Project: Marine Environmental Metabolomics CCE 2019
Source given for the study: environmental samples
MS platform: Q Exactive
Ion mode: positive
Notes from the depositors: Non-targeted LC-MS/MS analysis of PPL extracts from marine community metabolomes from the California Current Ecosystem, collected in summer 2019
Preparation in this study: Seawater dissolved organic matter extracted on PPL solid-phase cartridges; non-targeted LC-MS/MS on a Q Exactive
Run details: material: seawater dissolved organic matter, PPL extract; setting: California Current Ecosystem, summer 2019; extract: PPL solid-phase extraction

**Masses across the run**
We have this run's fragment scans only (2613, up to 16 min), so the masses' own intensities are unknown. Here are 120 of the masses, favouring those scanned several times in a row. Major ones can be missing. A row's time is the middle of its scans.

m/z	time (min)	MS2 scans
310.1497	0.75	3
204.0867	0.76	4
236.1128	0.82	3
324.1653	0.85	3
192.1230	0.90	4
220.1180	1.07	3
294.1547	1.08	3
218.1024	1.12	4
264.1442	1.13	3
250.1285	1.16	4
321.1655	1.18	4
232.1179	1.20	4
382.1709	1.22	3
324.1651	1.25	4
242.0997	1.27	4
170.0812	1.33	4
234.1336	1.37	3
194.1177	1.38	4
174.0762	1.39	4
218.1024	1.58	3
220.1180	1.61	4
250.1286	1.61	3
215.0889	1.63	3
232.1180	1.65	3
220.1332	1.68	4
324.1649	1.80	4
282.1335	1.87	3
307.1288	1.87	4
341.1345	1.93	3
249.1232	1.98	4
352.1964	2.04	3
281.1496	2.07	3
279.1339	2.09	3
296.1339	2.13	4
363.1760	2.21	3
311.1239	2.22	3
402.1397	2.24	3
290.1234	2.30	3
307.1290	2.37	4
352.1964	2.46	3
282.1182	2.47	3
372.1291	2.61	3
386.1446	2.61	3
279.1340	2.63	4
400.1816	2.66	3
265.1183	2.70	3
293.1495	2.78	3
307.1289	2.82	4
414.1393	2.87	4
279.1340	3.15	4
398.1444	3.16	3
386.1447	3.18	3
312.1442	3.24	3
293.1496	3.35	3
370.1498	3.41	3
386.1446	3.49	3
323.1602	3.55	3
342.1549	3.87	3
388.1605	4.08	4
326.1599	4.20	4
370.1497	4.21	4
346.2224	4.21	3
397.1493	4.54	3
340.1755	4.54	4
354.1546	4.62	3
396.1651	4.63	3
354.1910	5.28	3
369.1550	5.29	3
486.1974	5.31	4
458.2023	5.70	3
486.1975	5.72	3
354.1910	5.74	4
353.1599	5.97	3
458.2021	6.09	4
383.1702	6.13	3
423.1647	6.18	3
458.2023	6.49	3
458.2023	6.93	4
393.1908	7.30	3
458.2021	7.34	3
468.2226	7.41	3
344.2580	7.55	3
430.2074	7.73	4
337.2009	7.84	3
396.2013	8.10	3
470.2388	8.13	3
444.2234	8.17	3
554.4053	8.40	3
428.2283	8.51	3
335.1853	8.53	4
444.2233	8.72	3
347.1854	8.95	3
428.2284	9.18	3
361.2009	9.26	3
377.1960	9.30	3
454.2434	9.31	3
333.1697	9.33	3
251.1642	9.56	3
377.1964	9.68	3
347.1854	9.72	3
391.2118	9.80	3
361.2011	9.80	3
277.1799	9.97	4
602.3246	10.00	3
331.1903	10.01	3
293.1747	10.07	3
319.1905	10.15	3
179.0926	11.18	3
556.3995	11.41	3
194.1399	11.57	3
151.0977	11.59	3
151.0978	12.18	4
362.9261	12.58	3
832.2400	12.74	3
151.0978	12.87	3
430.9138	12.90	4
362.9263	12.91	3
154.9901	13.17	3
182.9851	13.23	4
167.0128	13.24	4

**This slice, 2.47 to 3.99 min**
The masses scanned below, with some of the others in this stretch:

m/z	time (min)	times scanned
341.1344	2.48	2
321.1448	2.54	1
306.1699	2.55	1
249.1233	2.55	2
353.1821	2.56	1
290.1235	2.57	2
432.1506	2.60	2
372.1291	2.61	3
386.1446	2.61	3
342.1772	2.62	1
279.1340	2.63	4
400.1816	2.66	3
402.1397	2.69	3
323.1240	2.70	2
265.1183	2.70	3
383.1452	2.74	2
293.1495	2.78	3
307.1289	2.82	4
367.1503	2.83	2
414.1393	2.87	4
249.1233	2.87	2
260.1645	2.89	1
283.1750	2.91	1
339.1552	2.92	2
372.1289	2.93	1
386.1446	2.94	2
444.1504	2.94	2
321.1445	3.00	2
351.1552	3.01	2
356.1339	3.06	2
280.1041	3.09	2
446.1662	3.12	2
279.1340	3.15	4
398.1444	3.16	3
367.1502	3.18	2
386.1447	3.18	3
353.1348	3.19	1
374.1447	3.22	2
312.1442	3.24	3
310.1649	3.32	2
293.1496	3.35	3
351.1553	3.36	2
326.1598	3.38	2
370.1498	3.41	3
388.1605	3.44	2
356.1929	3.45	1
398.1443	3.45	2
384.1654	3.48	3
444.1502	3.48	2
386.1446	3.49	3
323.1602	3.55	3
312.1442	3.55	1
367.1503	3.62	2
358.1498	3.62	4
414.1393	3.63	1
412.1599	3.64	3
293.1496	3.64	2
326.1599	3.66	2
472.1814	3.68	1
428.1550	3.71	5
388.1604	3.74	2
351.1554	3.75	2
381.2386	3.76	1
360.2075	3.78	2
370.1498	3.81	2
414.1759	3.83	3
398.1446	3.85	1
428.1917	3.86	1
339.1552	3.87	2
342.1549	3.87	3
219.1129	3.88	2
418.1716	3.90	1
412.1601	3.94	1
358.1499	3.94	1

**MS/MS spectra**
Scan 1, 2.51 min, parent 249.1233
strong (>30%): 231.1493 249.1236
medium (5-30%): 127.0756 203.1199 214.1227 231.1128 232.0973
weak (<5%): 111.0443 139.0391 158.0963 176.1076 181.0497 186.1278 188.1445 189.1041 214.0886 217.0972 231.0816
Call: Ion formula C13H17N2O3+; adduct and structure open.

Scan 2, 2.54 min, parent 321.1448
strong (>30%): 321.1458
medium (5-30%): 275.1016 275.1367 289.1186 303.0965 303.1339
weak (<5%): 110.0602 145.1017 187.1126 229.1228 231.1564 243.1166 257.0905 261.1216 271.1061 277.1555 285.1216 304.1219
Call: Ion formula C16H21N2O5+; adduct and structure open. A better scan would help confirm this. Estimated probability 0.97.
Fragment ions:
- m/z 110.0602 C6H8NO+
- m/z 187.1126 C13H15O+ loss of C3H6N2O4
- m/z 229.1228 C15H17O2+ loss of CH4N2O3
- m/z 277.1555 C15H21N2O3+ loss of CO2
- m/z 289.1186 C15H17N2O4+ loss of CH4O
- m/z 303.1339 C16H19N2O4+ loss of H2O
- m/z 321.1458 C16H21N2O5+ (precursor)

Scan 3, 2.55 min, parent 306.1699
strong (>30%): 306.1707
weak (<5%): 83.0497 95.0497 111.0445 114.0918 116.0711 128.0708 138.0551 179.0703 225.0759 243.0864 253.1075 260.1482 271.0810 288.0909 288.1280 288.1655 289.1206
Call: Best ion formula, uncertain: C17H24NO4+. Estimated probability 0.57.
Fragment ions:
- m/z 83.0497 C5H7O+
- m/z 95.0497 C6H7O+
- m/z 111.0445 C6H7O2+ loss of C11H17NO2
- m/z 114.0918 C6H12NO+ loss of C11H12O3
- m/z 116.0711 C5H10NO2+ loss of C12H14O2
- m/z 128.0708 C6H10NO2+ loss of C11H14O2
- m/z 138.0551 C7H8NO2+ loss of C10H16O2
- m/z 179.0703 C10H11O3+ loss of C7H13NO
- m/z 306.1707 C17H24NO4+ (precursor)

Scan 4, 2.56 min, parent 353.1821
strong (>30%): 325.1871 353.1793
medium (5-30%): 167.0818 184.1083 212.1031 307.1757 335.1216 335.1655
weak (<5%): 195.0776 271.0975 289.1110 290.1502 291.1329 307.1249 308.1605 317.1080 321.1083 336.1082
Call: Neutral losses: CO to 325.1871, CH3NO to 308.1605. Low-mass fragments fit 167.0818 C8H11N2O2+. No formula scored well. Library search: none.

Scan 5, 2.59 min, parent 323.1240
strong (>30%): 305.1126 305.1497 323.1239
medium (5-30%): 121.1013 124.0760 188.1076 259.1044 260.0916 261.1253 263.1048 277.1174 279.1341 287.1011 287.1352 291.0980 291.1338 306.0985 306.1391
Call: Ion formula C15H19N2O6+; adduct and structure open.

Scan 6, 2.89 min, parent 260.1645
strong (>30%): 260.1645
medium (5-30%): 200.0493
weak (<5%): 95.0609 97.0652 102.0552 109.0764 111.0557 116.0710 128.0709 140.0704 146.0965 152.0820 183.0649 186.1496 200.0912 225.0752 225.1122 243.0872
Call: Low-mass fragments fit 146.0965 C10H12N+, 128.0709 C6H10NO2+, 116.0710 C5H10NO2+, 109.0764 C6H9N2+, 102.0552 C4H8NO2+, 97.0652 C6H9O+, 95.0609 C5H7N2+. No formula scored well. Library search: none.

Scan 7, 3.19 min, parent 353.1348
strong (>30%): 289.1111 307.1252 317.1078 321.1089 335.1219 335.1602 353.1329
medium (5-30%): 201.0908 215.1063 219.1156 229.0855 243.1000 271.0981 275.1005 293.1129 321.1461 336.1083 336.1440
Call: Best ion formula, uncertain: C16H21N2O7+. A better scan would help confirm this.

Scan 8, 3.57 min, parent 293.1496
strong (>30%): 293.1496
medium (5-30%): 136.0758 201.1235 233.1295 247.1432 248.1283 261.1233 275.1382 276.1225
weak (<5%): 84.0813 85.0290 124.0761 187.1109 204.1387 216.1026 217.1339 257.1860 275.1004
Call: Ion formula C15H21N2O4+; adduct and structure open. Estimated probability 0.98.
Fragment ions:
- m/z 84.0813 C5H10N+
- m/z 85.0290 C4H5O2+
- m/z 124.0761 C7H10NO+ loss of C8H11NO3
- m/z 136.0758 C8H10NO+ loss of C7H11NO3
- m/z 201.1235 C9H17N2O3+ loss of C6H4O
- m/z 204.1387 C13H18NO+ loss of C2H3NO3
- m/z 216.1026 C13H14NO2+ loss of C2H7NO2
- m/z 217.1339 C13H17N2O+ loss of C2H4O3
- m/z 233.1295 C13H17N2O2+ loss of C2H4O2
- m/z 248.1283 C14H18NO3+ loss of CH3NO
- m/z 261.1233 C14H17N2O3+ loss of CH4O
- m/z 293.1496 C15H21N2O4+ (precursor)

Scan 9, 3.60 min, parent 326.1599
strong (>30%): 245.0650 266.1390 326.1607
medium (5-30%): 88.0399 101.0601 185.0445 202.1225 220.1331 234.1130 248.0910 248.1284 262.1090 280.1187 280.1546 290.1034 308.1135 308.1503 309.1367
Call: Likely formula C16H23NO6 ([M+H]+, ion C16H24NO6+). Estimated probability 0.82.
Fragment ions:
- m/z 88.0399 C3H6NO2+
- m/z 101.0601 C5H9O2+
- m/z 185.0445 C8H9O5+ loss of C8H15NO
- m/z 202.1225 C13H16NO+ loss of C3H8O5
- m/z 220.1331 C13H18NO2+ loss of C3H6O4
- m/z 234.1130 C13H16NO3+ loss of C3H8O3
- m/z 248.1284 C14H18NO3+ loss of C2H6O3
- m/z 266.1390 C14H20NO4+ loss of C2H4O2
- m/z 280.1187 C14H18NO5+ loss of C2H6O
- m/z 280.1546 C15H22NO4+ loss of CH2O2
- m/z 308.1503 C16H22NO5+ loss of H2O
- m/z 326.1607 C16H24NO6+ (precursor)

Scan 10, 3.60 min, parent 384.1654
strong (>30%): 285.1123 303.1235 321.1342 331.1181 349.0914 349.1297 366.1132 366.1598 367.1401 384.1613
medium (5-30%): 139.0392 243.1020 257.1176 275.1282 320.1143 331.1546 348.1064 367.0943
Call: Neutral losses: NH3 to 367.1401, H2O + NH3 to 349.1297. Candidate ion formulas, none certain: C18H26NO8+, score 0.85. If right, neutral C18H22O8, [M+NH4]+. Assuming C18H26NO8+: assigned product ions: 367.1401 C18H23O8+, 349.1297 C18H21O7+, 331.1181 C18H19O6+, 321.1342 C17H21O6+, 320.1143 C16H18NO6+, 303.1235 C17H19O5+, 285.1123 C17H17O4+, 275.1282 C16H19O4+, 257.1176 C16H17O3+, 243.1020 C15H15O3+, 139.0392 C7H7O3+. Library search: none.

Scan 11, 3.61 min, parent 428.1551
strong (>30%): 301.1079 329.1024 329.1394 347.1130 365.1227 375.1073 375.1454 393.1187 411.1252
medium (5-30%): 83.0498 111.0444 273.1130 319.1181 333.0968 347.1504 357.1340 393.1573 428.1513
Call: Likely formula C19H22O10 ([M+NH4]+, ion C19H26NO10+). Estimated probability 0.88.
Fragment ions:
- m/z 83.0498 C5H7O+
- m/z 111.0444 C6H7O2+
- m/z 273.1130 C16H17O4+ loss of C3H9NO6
- m/z 301.1079 C17H17O5+
- m/z 319.1181 C17H19O6+ loss of C2H7NO4
- m/z 329.1024 C18H17O6+
- m/z 333.0968 C17H17O7+
- m/z 347.1130 C18H19O7+
- m/z 375.1073 C19H19O8+ loss of 2 H2O + NH3
- m/z 393.1187 C19H21O9+ loss of H2O + NH3
- m/z 428.1513 C19H26NO10+ (precursor)

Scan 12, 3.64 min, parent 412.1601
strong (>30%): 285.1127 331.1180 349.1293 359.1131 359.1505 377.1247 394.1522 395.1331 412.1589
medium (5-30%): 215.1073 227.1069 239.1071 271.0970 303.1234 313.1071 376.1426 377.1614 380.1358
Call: Ion formula C19H26NO9+; adduct and structure open. Estimated probability 0.99.
Fragment ions:
- m/z 215.1073 C14H15O2+ loss of C5H11NO7
- m/z 227.1069 C15H15O2+ loss of C4H11NO7
- m/z 239.1071 C16H15O2+
- m/z 271.0970 C16H15O4+
- m/z 285.1127 C17H17O4+
- m/z 303.1234 C17H19O5+ loss of C2H7NO4
- m/z 313.1071 C18H17O5+
- m/z 331.1180 C18H19O6+
- m/z 349.1293 C18H21O7+ loss of CH5NO2
- m/z 359.1131 C19H19O7+ loss of 2 H2O + NH3
- m/z 377.1247 C19H21O8+ loss of H2O + NH3
- m/z 380.1358 C18H22NO8+ loss of CH4O
- m/z 412.1589 C19H26NO9+ (precursor)

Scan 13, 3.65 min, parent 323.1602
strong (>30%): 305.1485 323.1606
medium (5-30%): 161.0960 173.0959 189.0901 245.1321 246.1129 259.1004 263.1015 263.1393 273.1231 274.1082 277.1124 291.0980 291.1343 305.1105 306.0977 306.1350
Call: Ion formula C16H23N2O5+; adduct and structure open. Estimated probability 0.98.
Fragment ions:
- m/z 161.0960 C11H13O+ loss of C5H10N2O4
- m/z 173.0959 C12H13O+ loss of C4H10N2O4
- m/z 246.1129 C14H16NO3+ loss of C2H7NO2
- m/z 263.1393 C14H19N2O3+ loss of C2H4O2
- m/z 273.1231 C15H17N2O3+
- m/z 274.1082 C15H16NO4+
- m/z 291.1343 C15H19N2O4+ loss of CH4O
- m/z 306.1350 C16H20NO5+ loss of NH3
- m/z 323.1606 C16H23N2O5+ (precursor)

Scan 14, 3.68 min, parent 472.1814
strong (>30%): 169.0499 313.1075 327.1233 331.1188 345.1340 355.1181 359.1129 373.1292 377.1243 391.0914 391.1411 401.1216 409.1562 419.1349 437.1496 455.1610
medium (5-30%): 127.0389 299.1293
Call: Likely formula C21H26O11 ([M+NH4]+, ion C21H30NO11+). Estimated probability 0.94.
Fragment ions:
- m/z 127.0389 C6H7O3+
- m/z 169.0499 C8H9O4+
- m/z 299.1293 C18H19O4+
- m/z 313.1075 C18H17O5+
- m/z 327.1233 C19H19O5+
- m/z 331.1188 C18H19O6+
- m/z 345.1340 C19H21O6+
- m/z 355.1181 C20H19O6+
- m/z 359.1129 C19H19O7+
- m/z 373.1292 C20H21O7+
- m/z 377.1243 C19H21O8+
- m/z 419.1349 C21H23O9+ loss of 2 H2O + NH3

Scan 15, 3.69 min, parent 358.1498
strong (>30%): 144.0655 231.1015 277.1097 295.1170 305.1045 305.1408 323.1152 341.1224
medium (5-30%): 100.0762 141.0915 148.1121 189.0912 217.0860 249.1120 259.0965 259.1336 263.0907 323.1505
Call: Ion formula C16H24NO8+; adduct and structure open.

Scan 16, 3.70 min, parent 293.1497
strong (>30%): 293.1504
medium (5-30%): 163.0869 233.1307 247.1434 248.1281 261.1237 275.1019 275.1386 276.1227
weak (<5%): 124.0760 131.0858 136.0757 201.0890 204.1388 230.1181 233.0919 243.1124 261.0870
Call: Likely formula C15H20N2O4 ([M+H]+, ion C15H21N2O4+). Estimated probability 0.73.
Fragment ions:
- m/z 124.0760 C7H10NO+ loss of C8H11NO3
- m/z 131.0858 C10H11+ loss of C5H10N2O4
- m/z 136.0757 C8H10NO+ loss of C7H11NO3
- m/z 163.0869 C9H11N2O+ loss of C6H10O3
- m/z 204.1388 C13H18NO+ loss of C2H3NO3
- m/z 230.1181 C14H16NO2+ loss of CH5NO2
- m/z 233.0919 C12H13N2O3+ loss of C3H8O
- m/z 243.1124 C14H15N2O2+
- m/z 248.1281 C14H18NO3+ loss of CH3NO
- m/z 261.1237 C14H17N2O3+ loss of CH4O
- m/z 275.1386 C15H19N2O3+ loss of H2O
- m/z 276.1227 C15H18NO4+ loss of NH3
- m/z 293.1504 C15H21N2O4+ (precursor)
Chance of each structure for C15H20N2O4 [M+H]+:
- Bripiodionen, CC(C)C1OC(=C2C(=O)C(CC(N)=O)N=C2O)C=CC1C 0.06
- Epiderstatin, CC1CC(C)C(O)=NC1=CC(=O)CC1CC(=O)N=C(O)C1 0.05
- other 0.89

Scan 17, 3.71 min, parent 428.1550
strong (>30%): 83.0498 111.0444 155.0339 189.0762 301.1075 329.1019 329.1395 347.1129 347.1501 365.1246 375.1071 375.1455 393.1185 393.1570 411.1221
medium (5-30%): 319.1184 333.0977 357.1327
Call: Likely formula C19H22O10 ([M+NH4]+, ion C19H26NO10+). Estimated probability 0.87.
Fragment ions:
- m/z 83.0498 C5H7O+
- m/z 111.0444 C6H7O2+
- m/z 155.0339 C7H7O4+
- m/z 189.0762 C8H13O5+
- m/z 301.1075 C17H17O5+
- m/z 319.1184 C17H19O6+ loss of C2H7NO4
- m/z 329.1019 C18H17O6+
- m/z 333.0977 C17H17O7+
- m/z 347.1129 C18H19O7+
- m/z 365.1246 C18H21O8+ loss of CH5NO2
- m/z 393.1185 C19H21O9+ loss of H2O + NH3

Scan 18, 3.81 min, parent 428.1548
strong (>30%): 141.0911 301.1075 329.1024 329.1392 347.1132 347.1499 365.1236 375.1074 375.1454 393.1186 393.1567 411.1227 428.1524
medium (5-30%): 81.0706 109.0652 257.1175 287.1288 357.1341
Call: Neutral losses: H2O + NH3 to 393.1186. Low-mass fragments fit 141.0911 C8H13O2+, 109.0652 C7H9O+. No formula scored well. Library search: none.

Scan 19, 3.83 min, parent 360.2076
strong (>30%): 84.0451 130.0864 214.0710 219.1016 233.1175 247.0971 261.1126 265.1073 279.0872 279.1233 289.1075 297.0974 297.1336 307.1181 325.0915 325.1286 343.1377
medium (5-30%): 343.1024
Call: Low-mass fragments fit 130.0864 C6H12NO2+, 84.0451 C4H6NO+. Commonly read as 84.0451 (glutamate or glutamine fragment), though other structures fit. No formula scored well. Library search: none.

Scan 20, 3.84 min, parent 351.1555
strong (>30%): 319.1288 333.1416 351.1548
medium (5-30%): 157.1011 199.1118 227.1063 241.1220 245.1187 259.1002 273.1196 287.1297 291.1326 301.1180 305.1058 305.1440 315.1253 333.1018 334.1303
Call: Best ion formula, uncertain: C17H23N2O6+. Estimated probability 0.75.
Fragment ions:
- m/z 157.1011 C12H13+ loss of C5H10N2O6
- m/z 199.1118 C14H15O+ loss of C3H8N2O5
- m/z 227.1063 C15H15O2+ loss of C2H8N2O4
- m/z 241.1220 C16H17O2+ loss of CH6N2O4
- m/z 245.1187 C15H17O3+ loss of C2H6N2O3
- m/z 301.1180 C16H17N2O4+
- m/z 319.1288 C16H19N2O5+ loss of CH4O
- m/z 351.1548 C17H23N2O6+ (precursor)

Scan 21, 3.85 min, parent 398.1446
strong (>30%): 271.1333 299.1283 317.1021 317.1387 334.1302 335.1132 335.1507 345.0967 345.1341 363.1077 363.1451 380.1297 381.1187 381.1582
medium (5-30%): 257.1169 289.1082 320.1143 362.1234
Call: Ion formula C18H24NO9+; adduct and structure open. Estimated probability 0.95.
Fragment ions:
- m/z 257.1169 C16H17O3+ loss of C2H7NO6
- m/z 271.1333 C17H19O3+ loss of CH5NO6
- m/z 289.1082 C16H17O5+ loss of C2H7NO4
- m/z 317.1021 C17H17O6+
- m/z 320.1143 C16H18NO6+ loss of C2H6O3
- m/z 334.1302 C17H20NO6+ loss of CH2O2 + H2O
- m/z 335.1132 C17H19O7+ loss of CH5NO2
- m/z 345.0967 C18H17O7+ loss of 2 H2O + NH3
- m/z 362.1234 C18H20NO7+ loss of 2 H2O
- m/z 363.1077 C18H19O8+ loss of H2O + NH3
- m/z 381.1187 C18H21O9+ loss of NH3

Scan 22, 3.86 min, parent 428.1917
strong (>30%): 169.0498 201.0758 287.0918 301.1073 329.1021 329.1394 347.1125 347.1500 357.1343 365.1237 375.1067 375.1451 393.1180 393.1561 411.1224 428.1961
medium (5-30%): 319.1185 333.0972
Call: Likely formula C20H26O9 ([M+NH4]+, ion C20H30NO9+). Estimated probability 0.97.
Fragment ions:
- m/z 169.0498 C8H9O4+
- m/z 201.0758 C9H13O5+
- m/z 301.1073 C17H17O5+
- m/z 319.1185 C17H19O6+
- m/z 329.1021 C18H17O6+
- m/z 329.1394 C19H21O5+
- m/z 333.0972 C17H17O7+
- m/z 347.1125 C18H19O7+
- m/z 347.1500 C19H23O6+
- m/z 357.1343 C20H21O6+
- m/z 365.1237 C18H21O8+
- m/z 375.1451 C20H23O7+ loss of 2 H2O + NH3
- m/z 393.1561 C20H25O8+ loss of H2O + NH3
- m/z 428.1961 C20H30NO9+ (precursor)

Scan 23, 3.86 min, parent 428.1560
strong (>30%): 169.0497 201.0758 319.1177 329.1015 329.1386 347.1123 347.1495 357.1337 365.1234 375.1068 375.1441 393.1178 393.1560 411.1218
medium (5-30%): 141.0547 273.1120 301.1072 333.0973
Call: Low-mass fragments fit 169.0497 C8H9O4+, 141.0547 C7H9O3+. No formula scored well. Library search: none.

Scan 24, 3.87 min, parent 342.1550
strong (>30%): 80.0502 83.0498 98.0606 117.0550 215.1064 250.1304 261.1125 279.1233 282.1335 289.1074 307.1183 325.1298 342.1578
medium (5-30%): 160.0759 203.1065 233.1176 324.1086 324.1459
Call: Neutral losses: NH3 to 325.1298, H2O to 324.1459, H2O + NH3 to 307.1183, C2H4O2 to 282.1335. Low-mass fragments fit 117.0550 C5H9O3+, 98.0606 C5H8NO+. No formula scored well. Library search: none.

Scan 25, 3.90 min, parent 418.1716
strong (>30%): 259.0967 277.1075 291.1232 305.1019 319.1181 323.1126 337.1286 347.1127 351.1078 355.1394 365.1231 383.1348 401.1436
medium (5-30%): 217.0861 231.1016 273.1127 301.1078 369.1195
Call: Likely formula C18H24O10 ([M+NH4]+, ion C18H28NO10+). Estimated probability 0.90.
Fragment ions:
- m/z 217.0861 C13H13O3+
- m/z 259.0967 C15H15O4+
- m/z 273.1127 C16H17O4+
- m/z 277.1075 C15H17O5+
- m/z 291.1232 C16H19O5+
- m/z 301.1078 C17H17O5+
- m/z 305.1019 C16H17O6+
- m/z 319.1181 C17H19O6+
- m/z 323.1126 C16H19O7+
- m/z 337.1286 C17H21O7+
- m/z 347.1127 C18H19O7+
- m/z 351.1078 C17H19O8+
- m/z 355.1394 C17H23O8+ loss of CH5NO2
- m/z 365.1231 C18H21O8+ loss of 2 H2O + NH3
- m/z 369.1195 C17H21O9+
- m/z 383.1348 C18H23O9+ loss of H2O + NH3

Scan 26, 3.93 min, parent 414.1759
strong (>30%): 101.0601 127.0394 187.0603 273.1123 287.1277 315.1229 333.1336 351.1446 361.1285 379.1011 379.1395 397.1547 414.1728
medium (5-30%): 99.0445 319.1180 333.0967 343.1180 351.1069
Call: Likely formula C19H24O9 ([M+NH4]+, ion C19H28NO9+). Estimated probability 0.95.
Fragment ions:
- m/z 99.0445 C5H7O2+
- m/z 101.0601 C5H9O2+
- m/z 127.0394 C6H7O3+
- m/z 187.0603 C8H11O5+
- m/z 273.1123 C16H17O4+
- m/z 287.1277 C17H19O4+
- m/z 315.1229 C18H19O5+
- m/z 319.1180 C17H19O6+
- m/z 333.0967 C17H17O7+
- m/z 333.1336 C18H21O6+
- m/z 343.1180 C19H19O6+
- m/z 351.1446 C18H23O7+ loss of CH5NO2
- m/z 361.1285 C19H21O7+ loss of 2 H2O + NH3
- m/z 379.1395 C19H23O8+ loss of H2O + NH3
- m/z 414.1728 C19H28NO9+ (precursor)

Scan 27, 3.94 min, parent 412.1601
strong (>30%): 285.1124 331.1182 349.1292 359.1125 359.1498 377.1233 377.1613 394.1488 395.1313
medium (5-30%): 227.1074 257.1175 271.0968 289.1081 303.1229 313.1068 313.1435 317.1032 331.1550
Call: Likely formula C19H22O9 ([M+NH4]+, ion C19H26NO9+). Estimated probability 0.89.
Fragment ions:
- m/z 227.1074 C15H15O2+ loss of C4H11NO7
- m/z 257.1175 C16H17O3+ loss of C3H9NO6
- m/z 271.0968 C16H15O4+
- m/z 285.1124 C17H17O4+
- m/z 289.1081 C16H17O5+ loss of C3H9NO4
- m/z 303.1229 C17H19O5+ loss of C2H7NO4
- m/z 313.1068 C18H17O5+
- m/z 317.1032 C17H17O6+
- m/z 331.1182 C18H19O6+
- m/z 349.1292 C18H21O7+ loss of CH5NO2
- m/z 359.1125 C19H19O7+ loss of 2 H2O + NH3
- m/z 377.1233 C19H21O8+ loss of H2O + NH3

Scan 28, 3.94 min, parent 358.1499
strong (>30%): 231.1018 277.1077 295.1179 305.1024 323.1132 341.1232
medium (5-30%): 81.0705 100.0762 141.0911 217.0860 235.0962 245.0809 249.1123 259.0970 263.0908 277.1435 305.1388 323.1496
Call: Ion formula C16H24NO8+; adduct and structure open. Estimated probability 1.00.
Fragment ions:
- m/z 81.0705 C6H9+
- m/z 141.0911 C8H13O2+
- m/z 217.0860 C13H13O3+
- m/z 231.1018 C14H15O3+
- m/z 235.0962 C13H15O4+ loss of C3H9NO4
- m/z 245.0809 C14H13O4+
- m/z 249.1123 C14H17O4+ loss of C2H7NO4
- m/z 259.0970 C15H15O4+
- m/z 277.1077 C15H17O5+
- m/z 295.1179 C15H19O6+ loss of CH5NO2
- m/z 305.1024 C16H17O6+ loss of 2 H2O + NH3
- m/z 323.1132 C16H19O7+ loss of H2O + NH3
- m/z 341.1232 C16H21O8+ loss of NH3

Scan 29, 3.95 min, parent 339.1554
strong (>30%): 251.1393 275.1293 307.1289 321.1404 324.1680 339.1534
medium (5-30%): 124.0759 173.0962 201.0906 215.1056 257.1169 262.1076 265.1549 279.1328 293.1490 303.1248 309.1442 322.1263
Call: Ion formula C16H23N2O6+; adduct and structure open. Another ion of the same compound would help confirm this. Estimated probability 0.92.
Fragment ions:
- m/z 124.0759 C7H10NO+
- m/z 173.0962 C12H13O+ loss of C4H10N2O5
- m/z 201.0906 C13H13O2+ loss of C3H10N2O4
- m/z 251.1393 C13H19N2O3+ loss of C3H4O3
- m/z 262.1076 C14H16NO4+ loss of C2H7NO2
- m/z 265.1549 C14H21N2O3+ loss of C2H2O3
- m/z 307.1289 C15H19N2O5+ loss of CH4O
- m/z 309.1442 C15H21N2O5+ loss of CH2O
- m/z 339.1534 C16H23N2O6+ (precursor)

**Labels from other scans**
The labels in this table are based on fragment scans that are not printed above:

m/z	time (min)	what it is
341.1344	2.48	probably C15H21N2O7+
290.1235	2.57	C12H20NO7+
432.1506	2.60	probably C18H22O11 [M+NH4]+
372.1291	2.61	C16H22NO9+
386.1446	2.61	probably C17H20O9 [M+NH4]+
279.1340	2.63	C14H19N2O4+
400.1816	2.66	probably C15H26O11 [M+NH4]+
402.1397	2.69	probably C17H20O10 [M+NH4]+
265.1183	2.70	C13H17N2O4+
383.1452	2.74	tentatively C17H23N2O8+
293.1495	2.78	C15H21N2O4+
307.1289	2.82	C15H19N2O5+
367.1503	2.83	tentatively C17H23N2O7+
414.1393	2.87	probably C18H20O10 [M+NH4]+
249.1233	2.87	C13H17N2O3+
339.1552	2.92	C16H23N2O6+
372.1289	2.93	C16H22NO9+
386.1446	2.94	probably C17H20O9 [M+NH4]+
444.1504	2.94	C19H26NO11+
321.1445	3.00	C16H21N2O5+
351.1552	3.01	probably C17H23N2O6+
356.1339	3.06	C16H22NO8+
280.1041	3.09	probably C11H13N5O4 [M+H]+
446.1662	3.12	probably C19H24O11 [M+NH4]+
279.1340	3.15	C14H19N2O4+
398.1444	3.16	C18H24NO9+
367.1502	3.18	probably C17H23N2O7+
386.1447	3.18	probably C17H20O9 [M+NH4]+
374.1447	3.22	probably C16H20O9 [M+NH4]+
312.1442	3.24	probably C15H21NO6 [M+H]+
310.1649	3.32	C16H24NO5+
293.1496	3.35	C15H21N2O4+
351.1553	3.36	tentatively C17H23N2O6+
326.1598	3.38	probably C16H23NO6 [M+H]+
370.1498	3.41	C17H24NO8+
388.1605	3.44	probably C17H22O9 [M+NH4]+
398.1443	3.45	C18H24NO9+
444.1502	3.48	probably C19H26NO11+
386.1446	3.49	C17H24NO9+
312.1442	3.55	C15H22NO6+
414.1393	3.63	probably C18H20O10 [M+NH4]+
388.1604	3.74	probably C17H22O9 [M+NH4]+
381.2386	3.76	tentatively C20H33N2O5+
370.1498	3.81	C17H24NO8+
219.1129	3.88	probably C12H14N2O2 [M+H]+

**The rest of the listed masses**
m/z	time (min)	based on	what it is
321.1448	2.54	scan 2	probably C16H21N2O5+
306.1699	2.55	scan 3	tentatively C17H24NO4+
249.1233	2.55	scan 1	probably C13H17N2O3+
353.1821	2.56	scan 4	unlabelled
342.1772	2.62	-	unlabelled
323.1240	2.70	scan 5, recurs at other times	probably C15H19N2O6+ (perhaps background, or a peak's tail)
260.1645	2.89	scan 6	unlabelled
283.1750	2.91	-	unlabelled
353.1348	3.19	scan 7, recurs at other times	tentatively C16H21N2O7+ (perhaps background, or a peak's tail)
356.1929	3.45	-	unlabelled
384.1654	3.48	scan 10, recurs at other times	unlabelled (perhaps background, or a peak's tail)
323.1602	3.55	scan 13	C16H23N2O5+
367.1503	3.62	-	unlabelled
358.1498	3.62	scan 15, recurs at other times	probably C16H24NO8+ (perhaps background, or a peak's tail)
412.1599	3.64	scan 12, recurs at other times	C19H26NO9+ (perhaps background, or a peak's tail)
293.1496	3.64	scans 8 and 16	probably C15H20N2O4 [M+H]+
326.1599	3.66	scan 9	probably C16H23NO6 [M+H]+
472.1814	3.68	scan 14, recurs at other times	probably C21H26O11 [M+NH4]+ (perhaps background, or a peak's tail)
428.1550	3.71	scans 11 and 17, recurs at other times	probably C19H22O10 [M+NH4]+ (perhaps background, or a peak's tail)
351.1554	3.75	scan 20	tentatively C17H23N2O6+
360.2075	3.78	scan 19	unlabelled
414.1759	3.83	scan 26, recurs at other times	probably C19H24O9 [M+NH4]+ (perhaps background, or a peak's tail)
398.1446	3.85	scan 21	C18H24NO9+
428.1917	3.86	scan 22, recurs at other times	probably C20H26O9 [M+NH4]+ (perhaps background, or a peak's tail)
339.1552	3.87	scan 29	probably C16H23N2O6+
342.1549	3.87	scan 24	unlabelled
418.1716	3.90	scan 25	probably C18H24O10 [M+NH4]+
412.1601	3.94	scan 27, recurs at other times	probably C19H22O9 [M+NH4]+ (perhaps background, or a peak's tail)
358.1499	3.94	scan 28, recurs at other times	C16H24NO8+ (perhaps background, or a peak's tail)